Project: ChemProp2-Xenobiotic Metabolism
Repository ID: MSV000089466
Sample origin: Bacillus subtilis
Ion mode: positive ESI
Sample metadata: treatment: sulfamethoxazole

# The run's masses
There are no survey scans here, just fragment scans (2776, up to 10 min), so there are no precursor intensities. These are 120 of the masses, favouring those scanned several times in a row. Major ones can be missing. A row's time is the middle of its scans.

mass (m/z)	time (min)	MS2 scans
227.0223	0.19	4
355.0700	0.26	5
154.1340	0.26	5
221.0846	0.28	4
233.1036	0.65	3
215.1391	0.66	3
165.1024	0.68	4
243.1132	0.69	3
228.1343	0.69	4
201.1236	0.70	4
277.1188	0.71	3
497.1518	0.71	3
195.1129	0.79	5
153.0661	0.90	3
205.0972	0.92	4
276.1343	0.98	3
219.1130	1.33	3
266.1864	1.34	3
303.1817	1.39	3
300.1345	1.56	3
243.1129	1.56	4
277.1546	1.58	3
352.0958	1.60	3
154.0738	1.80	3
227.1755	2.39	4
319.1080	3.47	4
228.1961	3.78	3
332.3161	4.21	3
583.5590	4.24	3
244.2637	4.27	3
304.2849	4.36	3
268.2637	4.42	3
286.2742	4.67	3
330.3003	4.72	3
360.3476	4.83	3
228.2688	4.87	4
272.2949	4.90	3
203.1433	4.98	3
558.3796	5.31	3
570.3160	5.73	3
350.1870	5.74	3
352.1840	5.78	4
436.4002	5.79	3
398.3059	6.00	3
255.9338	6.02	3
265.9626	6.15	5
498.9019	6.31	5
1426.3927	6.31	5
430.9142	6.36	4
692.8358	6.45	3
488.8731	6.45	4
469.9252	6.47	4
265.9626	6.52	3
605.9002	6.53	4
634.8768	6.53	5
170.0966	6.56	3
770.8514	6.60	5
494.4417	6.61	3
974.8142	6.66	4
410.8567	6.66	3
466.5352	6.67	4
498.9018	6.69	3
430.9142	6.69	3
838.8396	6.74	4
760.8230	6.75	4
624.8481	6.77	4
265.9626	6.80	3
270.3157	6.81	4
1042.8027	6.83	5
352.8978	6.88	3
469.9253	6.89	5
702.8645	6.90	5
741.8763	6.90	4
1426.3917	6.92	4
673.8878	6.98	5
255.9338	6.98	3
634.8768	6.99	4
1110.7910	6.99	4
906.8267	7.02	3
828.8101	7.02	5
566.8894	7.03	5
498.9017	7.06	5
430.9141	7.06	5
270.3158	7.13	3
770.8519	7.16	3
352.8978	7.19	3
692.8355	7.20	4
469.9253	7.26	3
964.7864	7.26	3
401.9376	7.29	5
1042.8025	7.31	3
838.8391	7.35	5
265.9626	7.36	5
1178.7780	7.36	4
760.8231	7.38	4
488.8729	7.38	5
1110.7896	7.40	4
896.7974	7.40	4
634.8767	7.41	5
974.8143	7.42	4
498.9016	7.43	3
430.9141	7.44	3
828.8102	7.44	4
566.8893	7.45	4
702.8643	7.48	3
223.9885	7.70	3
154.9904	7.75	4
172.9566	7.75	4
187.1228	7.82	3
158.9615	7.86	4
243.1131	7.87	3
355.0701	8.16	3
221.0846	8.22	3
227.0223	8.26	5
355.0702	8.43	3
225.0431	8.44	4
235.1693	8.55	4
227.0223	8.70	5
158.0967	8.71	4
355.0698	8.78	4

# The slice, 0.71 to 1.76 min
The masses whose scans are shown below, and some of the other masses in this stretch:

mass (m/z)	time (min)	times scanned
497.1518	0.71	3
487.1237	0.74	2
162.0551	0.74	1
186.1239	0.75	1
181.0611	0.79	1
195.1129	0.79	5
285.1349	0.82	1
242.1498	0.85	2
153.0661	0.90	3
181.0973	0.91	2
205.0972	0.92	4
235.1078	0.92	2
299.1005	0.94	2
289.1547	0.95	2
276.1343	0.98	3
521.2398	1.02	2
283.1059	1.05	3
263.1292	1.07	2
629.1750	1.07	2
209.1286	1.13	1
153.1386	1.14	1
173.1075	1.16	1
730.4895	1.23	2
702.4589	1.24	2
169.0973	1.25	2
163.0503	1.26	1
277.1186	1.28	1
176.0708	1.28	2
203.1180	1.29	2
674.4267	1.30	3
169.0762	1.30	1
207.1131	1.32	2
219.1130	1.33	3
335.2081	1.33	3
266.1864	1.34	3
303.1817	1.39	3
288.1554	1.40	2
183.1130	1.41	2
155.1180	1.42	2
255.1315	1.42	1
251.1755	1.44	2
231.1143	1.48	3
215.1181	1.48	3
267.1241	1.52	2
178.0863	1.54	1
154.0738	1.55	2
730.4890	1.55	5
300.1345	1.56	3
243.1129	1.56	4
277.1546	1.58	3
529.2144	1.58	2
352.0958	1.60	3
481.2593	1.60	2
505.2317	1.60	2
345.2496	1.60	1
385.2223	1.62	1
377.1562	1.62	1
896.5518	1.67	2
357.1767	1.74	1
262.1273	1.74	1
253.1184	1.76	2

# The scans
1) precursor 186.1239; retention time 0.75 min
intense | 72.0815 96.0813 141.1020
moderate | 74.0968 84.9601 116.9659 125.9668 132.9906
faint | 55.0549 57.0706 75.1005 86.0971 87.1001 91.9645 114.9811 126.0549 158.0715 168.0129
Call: C8H16N3O2+; most likely C8H15N3O2 as [M+H]+. No structure assigned. (p = 0.79). Likely class: Carboxylic acids and derivatives.
Annotated peaks:
141.1020: C7H13N2O+
126.0549: C6H8NO2+
96.0813: C6H10N+
86.0971: C5H12N+
74.0968: C4H12N+
72.0815: C4H10N+
57.0706: C4H9+
55.0549: C4H7+

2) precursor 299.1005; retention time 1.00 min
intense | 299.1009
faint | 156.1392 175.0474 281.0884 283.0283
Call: Composition C14H16N2NaO4+; not identified further. Another ion of the same compound would help confirm this.

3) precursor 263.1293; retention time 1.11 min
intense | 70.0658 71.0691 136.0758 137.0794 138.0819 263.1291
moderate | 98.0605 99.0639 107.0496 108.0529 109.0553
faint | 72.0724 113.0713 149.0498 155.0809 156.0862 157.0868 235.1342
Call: By mass alone: 107.0496 C7H7O+, 98.0605 C5H8NO+.

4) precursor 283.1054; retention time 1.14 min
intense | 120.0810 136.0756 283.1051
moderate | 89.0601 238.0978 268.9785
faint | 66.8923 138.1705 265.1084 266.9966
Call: [M+Na]+ of C14H16N2O3; probably cyclo(tyrosyl-prolyl), O=C1NC(Cc2ccc(O)cc2)C(=O)N2CCCC12 or a near isomer. Another ion of the same compound would help confirm this. (p = 0.75).
Annotated peaks:
283.1051: C14H16N2NaO3+ (precursor)
136.0756: C8H10NO+
120.0810: C8H10N+

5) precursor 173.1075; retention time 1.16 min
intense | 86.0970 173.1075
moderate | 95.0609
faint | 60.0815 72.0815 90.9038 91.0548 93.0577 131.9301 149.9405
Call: Composition C11H13N2+; not identified further.

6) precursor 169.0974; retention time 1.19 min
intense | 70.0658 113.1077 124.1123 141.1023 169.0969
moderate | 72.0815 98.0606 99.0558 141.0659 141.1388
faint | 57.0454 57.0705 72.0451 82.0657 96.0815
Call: Tentatively Cyclo(-Ala-Pro), CC1N=C(O)C2CCCN2C1=O (C8H12N2O2, [M+H]+). (p = 0.64).
Chance of each structure for C8H12N2O2 [M+H]+:
0.64 Cyclo(-Ala-Pro), CC1N=C(O)C2CCCN2C1=O
0.03 3-methyl-6-propan-2-ylidenepiperazine-2,5-dione, CC(C)=C1NC(=O)C(C)NC1=O
0.33 something else
Annotated peaks:
169.0969: C8H13N2O2+ (precursor)
141.1023: C7H13N2O+
141.0659: C6H9N2O2+
113.1077: C6H13N2+
99.0558: C4H7N2O+
98.0606: C5H8NO+
96.0815: C6H10N+
82.0657: C5H8N+
72.0815: C4H10N+
72.0451: C3H6NO+
70.0658: C4H8N+
57.0705: C4H9+
57.0454: C2H5N2+

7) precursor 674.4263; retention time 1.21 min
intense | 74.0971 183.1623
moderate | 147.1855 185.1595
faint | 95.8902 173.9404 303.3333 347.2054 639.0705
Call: By mass alone: 74.0971 C4H12N+. Tentative formulas, best first: C38H60NO9+, score 0.31; C36H61NNaO9+, score 0.09.

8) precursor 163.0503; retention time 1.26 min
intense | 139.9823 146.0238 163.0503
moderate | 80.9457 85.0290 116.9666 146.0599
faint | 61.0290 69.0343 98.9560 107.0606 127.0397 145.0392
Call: Tentatively Benzoyleneurea, Oc1nc(O)c2ccccc2n1 (C8H6N2O2, [M+H]+).

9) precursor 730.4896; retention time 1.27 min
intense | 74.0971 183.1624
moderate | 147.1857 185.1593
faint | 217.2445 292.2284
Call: By mass alone: 74.0971 C4H12N+. Tentative formulas, best first: C42H68NO9+, score 0.48.

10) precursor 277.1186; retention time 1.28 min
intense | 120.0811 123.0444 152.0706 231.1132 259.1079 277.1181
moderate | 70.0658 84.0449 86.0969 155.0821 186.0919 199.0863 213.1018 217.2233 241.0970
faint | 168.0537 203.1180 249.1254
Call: Tentatively JS-3, O=C1NC(Cc2ccc(O)c(O)c2)C(=O)N2CCCC12 or a related isomer (C14H16N2O4, [M+H]+). (p = 0.51).
Chance of each structure for C14H16N2O4 [M+H]+:
0.29 JS-3, O=C1NC(Cc2ccc(O)c(O)c2)C(=O)N2CCCC12
0.71 something else
Annotated peaks:
277.1181: C14H17N2O4+ (precursor)
259.1079: C14H15N2O3+
241.0970: C14H13N2O2+
231.1132: C13H15N2O2+
213.1018: C13H13N2O+
203.1180: C12H15N2O+
199.0863: C12H11N2O+
186.0919: C12H12NO+
155.0821: C7H11N2O2+
152.0706: C8H10NO2+
123.0444: C7H7O2+
120.0811: C8H10N+
86.0969: C5H12N+
84.0449: C4H6NO+
70.0658: C4H8N+

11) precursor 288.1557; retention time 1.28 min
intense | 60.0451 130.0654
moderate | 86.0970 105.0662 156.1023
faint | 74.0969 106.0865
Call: C12H22N3O5+; most likely C12H21N3O5 as [M+H]+. No structure assigned. Another ion of the same compound would help confirm this. (p = 0.74).
Annotated peaks:
156.1023: C8H14NO2+
130.0654: C9H8N+
106.0865: C4H12NO2+
105.0662: C3H9N2O2+
86.0970: C5H12N+
74.0969: C4H12N+
60.0451: C2H6NO+

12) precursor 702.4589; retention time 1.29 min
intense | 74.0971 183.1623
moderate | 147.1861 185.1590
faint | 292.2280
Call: By mass alone: 74.0971 C4H12N+. Tentative formulas, best first: C40H64NO9+, score 0.29.

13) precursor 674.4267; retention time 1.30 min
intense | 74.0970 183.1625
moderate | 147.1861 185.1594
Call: By mass alone: 74.0970 C4H12N+. Tentative formulas, best first: C38H60NO9+, score 0.48.

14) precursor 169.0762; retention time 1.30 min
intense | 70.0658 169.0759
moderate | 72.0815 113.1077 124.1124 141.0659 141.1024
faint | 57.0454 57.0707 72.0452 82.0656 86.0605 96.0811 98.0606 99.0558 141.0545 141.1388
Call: Ion formula probably C11H9N2+. Another ion of the same compound would help confirm this.

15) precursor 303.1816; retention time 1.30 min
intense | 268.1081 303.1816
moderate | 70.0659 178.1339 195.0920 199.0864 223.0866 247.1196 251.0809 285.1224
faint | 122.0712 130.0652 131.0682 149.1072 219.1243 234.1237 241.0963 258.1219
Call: C16H23N4O2+; most likely C16H22N4O2 as [M+H]+. No structure assigned. (p = 0.77).
Annotated peaks:
303.1816: C16H23N4O2+ (precursor)
247.1196: C12H15N4O2+
234.1237: C12H16N3O2+
219.1243: C11H15N4O+
199.0864: C12H11N2O+
195.0920: C13H11N2+
178.1339: C10H16N3+
149.1072: C9H13N2+
130.0652: C9H8N+
122.0712: C6H8N3+
70.0659: C4H8N+

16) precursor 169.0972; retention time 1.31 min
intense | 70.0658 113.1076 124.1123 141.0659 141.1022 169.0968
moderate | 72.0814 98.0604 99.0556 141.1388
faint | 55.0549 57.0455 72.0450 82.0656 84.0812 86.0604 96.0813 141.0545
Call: Tentatively Cyclo(-Ala-Pro), CC1N=C(O)C2CCCN2C1=O (C8H12N2O2, [M+H]+). (p = 0.64).
Chance of each structure for C8H12N2O2 [M+H]+:
0.64 Cyclo(-Ala-Pro), CC1N=C(O)C2CCCN2C1=O
0.03 3-methyl-6-propan-2-ylidenepiperazine-2,5-dione, CC(C)=C1NC(=O)C(C)NC1=O
0.33 something else
Annotated peaks:
169.0968: C8H13N2O2+ (precursor)
141.1022: C7H13N2O+
141.0659: C6H9N2O2+
113.1076: C6H13N2+
99.0556: C4H7N2O+
98.0604: C5H8NO+
96.0813: C6H10N+
86.0604: C4H8NO+
84.0812: C5H10N+
82.0656: C5H8N+
72.0814: C4H10N+
72.0450: C3H6NO+
70.0658: C4H8N+
57.0455: C2H5N2+
55.0549: C4H7+

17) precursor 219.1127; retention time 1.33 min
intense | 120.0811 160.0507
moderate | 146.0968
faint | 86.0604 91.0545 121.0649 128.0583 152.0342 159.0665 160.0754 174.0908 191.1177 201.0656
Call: Ion formula probably C12H15N2O2+. (p = 0.51).
Annotated peaks:
191.1177: C11H15N2O+
174.0908: C11H12NO+
160.0754: C10H10NO+
146.0968: C10H12N+
121.0649: C8H9O+
120.0811: C8H10N+
91.0545: C7H7+
86.0604: C4H8NO+

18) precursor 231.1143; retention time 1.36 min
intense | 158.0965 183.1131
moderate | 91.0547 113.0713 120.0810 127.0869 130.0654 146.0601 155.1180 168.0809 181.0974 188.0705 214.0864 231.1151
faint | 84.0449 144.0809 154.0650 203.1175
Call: By mass alone: 158.0965 C11H12N+, 155.1180 C8H15N2O+, 146.0601 C9H8NO+, 144.0809 C10H10N+, 130.0654 C9H8N+, 120.0810 C8H10N+, 113.0713 C5H9N2O+, 91.0547 C7H7+, 84.0449 C4H6NO+. Commonly read as 130.0654 (indole methylene), 120.0810 (phenylalanine immonium), though other structures fit.

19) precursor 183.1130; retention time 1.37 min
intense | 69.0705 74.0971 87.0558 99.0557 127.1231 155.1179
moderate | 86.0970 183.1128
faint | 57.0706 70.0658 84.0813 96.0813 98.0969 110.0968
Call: Ion formula probably C9H15N2O2+. (p = 0.76).
Chance of each structure for C9H14N2O2 [M+H]+:
0.08 Cyclo-(dehydroAla-Ile), C=C1NC(=O)C(C(C)CC)NC1=O
0.05 Cyclo(dehydroala-Leu), C=C1NC(=O)C(CC(C)C)NC1=O
0.87 something else
Annotated peaks:
183.1128: C9H15N2O2+ (precursor)
155.1179: C8H15N2O+
127.1231: C7H15N2+
110.0968: C7H12N+
99.0557: C4H7N2O+
98.0969: C6H12N+
96.0813: C6H10N+
87.0558: C3H7N2O+
86.0970: C5H12N+
84.0813: C5H10N+
74.0971: C4H12N+
70.0658: C4H8N+
69.0705: C5H9+
57.0706: C4H9+

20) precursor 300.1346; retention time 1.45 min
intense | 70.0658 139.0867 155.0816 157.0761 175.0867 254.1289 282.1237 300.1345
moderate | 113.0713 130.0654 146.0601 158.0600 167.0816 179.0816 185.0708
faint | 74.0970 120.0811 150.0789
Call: Tentatively O=C1C2CC3(O)c4ccccc4NC3N2C(=O)C2CCCN12 or a related isomer (C16H17N3O3, [M+H]+). (p = 0.53).
Annotated peaks:
300.1345: C16H18N3O3+ (precursor)
282.1237: C16H16N3O2+
254.1289: C15H16N3O+
185.0708: C11H9N2O+
179.0816: C9H11N2O2+
175.0867: C10H11N2O+
167.0816: C8H11N2O2+
158.0600: C10H8NO+
157.0761: C10H9N2+
155.0816: C7H11N2O2+
146.0601: C9H8NO+
139.0867: C7H11N2O+
130.0654: C9H8N+
120.0811: C8H10N+
113.0713: C5H9N2O+
74.0970: C4H12N+
70.0658: C4H8N+

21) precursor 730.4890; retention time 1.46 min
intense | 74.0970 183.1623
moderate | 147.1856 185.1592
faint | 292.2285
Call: Tentative formulas, best first: C42H68NO9+, score 0.62. If right, neutral C42H67NO9, [M+H]+. If C42H68NO9+: assigned ions: 292.2285 C18H30NO2+, 74.0970 C4H12N+.

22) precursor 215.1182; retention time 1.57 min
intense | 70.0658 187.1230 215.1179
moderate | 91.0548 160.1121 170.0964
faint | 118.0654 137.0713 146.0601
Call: C13H15N2O+; most likely C13H14N2O as [M+H]+. No structure assigned. (p = 0.76).
Chance of each structure for C13H14N2O [M+H]+:
0.09 C#Cc1ccccc1NC(=O)C1CCCN1 (in silico)
0.04 O=C1NC(=Cc2ccccc2)N2CCCC12 (in silico)
0.87 something else
Annotated peaks:
215.1179: C13H15N2O+ (precursor)
187.1230: C12H15N2+
170.0964: C12H12N+
160.1121: C11H14N+
146.0601: C9H8NO+
137.0713: C7H9N2O+
118.0654: C8H8N+
91.0548: C7H7+
70.0658: C4H8N+

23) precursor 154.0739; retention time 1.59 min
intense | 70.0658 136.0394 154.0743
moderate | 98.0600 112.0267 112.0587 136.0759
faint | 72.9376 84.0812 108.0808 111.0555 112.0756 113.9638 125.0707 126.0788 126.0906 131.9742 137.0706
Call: Losses from the precursor: C3H6 to 112.0267. By mass alone: 112.0756 C6H10NO+, 111.0555 C5H7N2O+, 108.0808 C7H10N+, 98.0600 C5H8NO+, 84.0812 C5H10N+.

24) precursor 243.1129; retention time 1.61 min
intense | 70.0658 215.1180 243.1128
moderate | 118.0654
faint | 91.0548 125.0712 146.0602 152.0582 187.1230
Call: C14H15N2O2+; most likely C14H14N2O2 as [M+H]+. No structure assigned. (p = 0.86). Likely class: Carboxylic acids and derivatives.
Chance of each structure:
0.41 O=C1NC(=Cc2ccccc2)C(=O)N2CCCC12 as [M+H]+
0.10 cyclo(-L-Phe-D-6-Hyp), O=C1C(Cc2ccccc2)N=C(O)C2(O)CCCN12 as [M+H-H2O]+
0.06 O=C1NC(C(O)c2ccccc2)C(=O)N2CCCC12 as [M+H-H2O]+
0.04 Penicillatide B, O=C1NC(O)(Cc2ccccc2)C(=O)N2CCCC12 as [M+H-H2O]+
0.39 something else
Annotated peaks:
243.1128: C14H15N2O2+ (precursor)
215.1180: C13H15N2O+
187.1230: C12H15N2+
146.0602: C9H8NO+
125.0712: C6H9N2O+
118.0654: C8H8N+
91.0548: C7H7+
70.0658: C4H8N+

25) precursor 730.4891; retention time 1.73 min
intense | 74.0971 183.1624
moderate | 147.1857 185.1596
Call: By mass alone: 74.0971 C4H12N+. Tentative formulas, best first: C42H68NO9+, score 0.67. If right, neutral C42H67NO9, [M+H]+.

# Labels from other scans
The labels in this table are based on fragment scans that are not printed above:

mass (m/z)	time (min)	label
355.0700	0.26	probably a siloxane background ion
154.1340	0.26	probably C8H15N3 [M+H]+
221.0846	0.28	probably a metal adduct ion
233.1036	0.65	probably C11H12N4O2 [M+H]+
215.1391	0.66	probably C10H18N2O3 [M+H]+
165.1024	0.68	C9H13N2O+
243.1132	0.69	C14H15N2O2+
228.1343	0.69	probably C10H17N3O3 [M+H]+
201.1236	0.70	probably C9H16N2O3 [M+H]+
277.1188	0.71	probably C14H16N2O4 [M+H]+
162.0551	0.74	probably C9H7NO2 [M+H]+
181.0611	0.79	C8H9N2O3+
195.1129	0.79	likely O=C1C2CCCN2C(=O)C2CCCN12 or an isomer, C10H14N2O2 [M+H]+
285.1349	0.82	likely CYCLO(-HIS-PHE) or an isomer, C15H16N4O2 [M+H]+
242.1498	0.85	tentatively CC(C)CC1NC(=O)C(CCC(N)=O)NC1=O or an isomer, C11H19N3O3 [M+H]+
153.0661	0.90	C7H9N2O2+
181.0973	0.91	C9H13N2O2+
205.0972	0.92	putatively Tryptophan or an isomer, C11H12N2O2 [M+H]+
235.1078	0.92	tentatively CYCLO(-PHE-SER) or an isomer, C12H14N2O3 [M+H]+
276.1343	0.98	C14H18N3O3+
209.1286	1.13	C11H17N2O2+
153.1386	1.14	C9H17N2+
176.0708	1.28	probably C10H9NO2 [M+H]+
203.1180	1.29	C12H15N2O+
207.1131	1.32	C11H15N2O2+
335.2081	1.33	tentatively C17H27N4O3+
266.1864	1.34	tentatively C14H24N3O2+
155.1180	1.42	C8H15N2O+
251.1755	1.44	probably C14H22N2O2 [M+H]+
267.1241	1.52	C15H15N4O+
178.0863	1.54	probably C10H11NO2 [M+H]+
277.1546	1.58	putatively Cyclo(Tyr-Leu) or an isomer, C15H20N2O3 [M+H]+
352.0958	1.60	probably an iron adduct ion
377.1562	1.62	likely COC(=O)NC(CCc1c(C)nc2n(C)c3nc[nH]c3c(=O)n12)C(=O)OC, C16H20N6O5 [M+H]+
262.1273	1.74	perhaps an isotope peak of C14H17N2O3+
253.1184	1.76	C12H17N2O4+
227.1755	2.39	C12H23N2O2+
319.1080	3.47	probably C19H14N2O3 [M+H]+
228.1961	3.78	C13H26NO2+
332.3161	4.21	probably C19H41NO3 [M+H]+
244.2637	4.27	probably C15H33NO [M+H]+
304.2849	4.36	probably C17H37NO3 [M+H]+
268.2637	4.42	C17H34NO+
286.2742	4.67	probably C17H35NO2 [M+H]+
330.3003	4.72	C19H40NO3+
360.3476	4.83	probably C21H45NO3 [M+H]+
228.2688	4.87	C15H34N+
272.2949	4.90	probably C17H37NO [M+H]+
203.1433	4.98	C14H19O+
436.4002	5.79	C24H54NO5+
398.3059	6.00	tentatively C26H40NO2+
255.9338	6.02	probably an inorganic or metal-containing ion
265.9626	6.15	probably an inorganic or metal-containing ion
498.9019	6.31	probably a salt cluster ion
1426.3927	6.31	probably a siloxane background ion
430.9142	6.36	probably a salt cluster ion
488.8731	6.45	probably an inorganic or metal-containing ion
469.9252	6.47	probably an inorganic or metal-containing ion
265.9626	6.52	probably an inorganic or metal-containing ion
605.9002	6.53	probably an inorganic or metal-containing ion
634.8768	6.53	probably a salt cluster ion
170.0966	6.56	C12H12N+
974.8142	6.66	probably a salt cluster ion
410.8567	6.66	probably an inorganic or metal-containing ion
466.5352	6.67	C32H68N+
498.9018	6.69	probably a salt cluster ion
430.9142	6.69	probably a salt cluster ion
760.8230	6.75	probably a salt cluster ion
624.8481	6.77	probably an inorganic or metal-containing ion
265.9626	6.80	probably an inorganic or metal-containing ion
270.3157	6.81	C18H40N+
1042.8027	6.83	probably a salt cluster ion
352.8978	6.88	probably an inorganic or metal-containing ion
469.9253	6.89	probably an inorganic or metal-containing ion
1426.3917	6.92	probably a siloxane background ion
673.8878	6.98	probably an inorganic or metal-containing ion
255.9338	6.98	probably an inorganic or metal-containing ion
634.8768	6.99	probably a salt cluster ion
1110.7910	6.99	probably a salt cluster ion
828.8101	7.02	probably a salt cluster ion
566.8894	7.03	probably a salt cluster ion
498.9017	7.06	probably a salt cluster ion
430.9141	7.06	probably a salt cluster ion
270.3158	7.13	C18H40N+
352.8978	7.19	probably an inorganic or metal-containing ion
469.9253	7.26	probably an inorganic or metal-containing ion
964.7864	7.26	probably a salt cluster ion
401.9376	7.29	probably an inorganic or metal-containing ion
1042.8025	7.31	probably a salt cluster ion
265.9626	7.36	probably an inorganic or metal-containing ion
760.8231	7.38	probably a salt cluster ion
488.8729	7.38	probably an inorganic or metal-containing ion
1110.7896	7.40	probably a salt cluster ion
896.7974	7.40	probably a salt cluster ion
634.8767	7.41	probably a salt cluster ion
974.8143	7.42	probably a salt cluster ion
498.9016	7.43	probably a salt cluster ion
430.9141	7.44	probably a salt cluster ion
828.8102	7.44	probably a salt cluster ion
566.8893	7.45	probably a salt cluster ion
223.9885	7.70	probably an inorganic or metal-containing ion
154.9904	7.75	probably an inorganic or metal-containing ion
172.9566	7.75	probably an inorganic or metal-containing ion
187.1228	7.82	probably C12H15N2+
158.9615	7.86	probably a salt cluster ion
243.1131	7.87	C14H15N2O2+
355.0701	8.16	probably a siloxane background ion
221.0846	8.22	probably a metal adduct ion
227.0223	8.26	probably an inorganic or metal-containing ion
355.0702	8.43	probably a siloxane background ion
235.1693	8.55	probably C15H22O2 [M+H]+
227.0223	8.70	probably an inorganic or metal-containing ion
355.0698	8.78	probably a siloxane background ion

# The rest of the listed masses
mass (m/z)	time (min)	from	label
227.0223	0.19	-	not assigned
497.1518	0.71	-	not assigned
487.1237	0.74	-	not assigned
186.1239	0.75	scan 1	probably C8H15N3O2 [M+H]+
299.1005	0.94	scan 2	probably C14H16N2NaO4+
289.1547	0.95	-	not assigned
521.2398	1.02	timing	probably [2M+H]+ of the molecule that gives 283.1059 (likely cyclo(tyrosyl-prolyl) or an isomer)
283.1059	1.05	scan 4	likely cyclo(tyrosyl-prolyl) or an isomer, C14H16N2O3 [M+Na]+
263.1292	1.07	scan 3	not assigned
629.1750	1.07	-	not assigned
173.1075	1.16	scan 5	probably C11H13N2+
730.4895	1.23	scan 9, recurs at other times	not assigned (perhaps background, or a peak's tail)
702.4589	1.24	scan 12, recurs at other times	not assigned (perhaps background, or a peak's tail)
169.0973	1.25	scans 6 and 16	tentatively Cyclo(-Ala-Pro), C8H12N2O2 [M+H]+
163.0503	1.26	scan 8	tentatively Benzoyleneurea, C8H6N2O2 [M+H]+
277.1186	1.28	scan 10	tentatively JS-3 or an isomer, C14H16N2O4 [M+H]+
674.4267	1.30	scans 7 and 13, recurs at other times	not assigned (perhaps background, or a peak's tail)
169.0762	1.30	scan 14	tentatively C11H9N2+
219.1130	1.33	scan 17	tentatively C12H15N2O2+
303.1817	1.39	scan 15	probably C16H22N4O2 [M+H]+
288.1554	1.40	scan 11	probably C12H21N3O5 [M+H]+
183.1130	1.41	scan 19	tentatively C9H15N2O2+
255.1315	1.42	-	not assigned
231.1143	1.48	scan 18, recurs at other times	not assigned (perhaps background, or a peak's tail)
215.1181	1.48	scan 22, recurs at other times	probably C13H14N2O [M+H]+ (perhaps background, or a peak's tail)
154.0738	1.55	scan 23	not assigned
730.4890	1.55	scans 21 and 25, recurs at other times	not assigned (perhaps background, or a peak's tail)
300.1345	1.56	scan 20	tentatively O=C1C2CC3(O)c4ccccc4NC3N2C(=O)C2CCCN12 or an isomer, C16H17N3O3 [M+H]+
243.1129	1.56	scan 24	probably C14H14N2O2 [M+H]+
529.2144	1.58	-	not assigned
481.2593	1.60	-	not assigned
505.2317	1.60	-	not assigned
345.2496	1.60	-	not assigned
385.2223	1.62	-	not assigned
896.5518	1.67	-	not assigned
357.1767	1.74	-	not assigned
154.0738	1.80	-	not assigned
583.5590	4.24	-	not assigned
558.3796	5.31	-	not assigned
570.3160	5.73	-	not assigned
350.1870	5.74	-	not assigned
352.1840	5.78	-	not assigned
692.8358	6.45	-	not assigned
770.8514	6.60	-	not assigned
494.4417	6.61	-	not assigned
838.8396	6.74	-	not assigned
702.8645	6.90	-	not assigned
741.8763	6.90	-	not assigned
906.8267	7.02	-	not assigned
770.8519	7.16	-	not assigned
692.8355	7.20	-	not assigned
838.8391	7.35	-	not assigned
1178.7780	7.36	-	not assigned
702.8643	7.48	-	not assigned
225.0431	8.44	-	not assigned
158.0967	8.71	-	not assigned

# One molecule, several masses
- At 1.05 min, 2 masses probably come from one molecule, likely cyclo(tyrosyl-prolyl) or an isomer (C14H16N2O3): 283.1059 [M+Na]+ and 521.2398 [2M+H]+.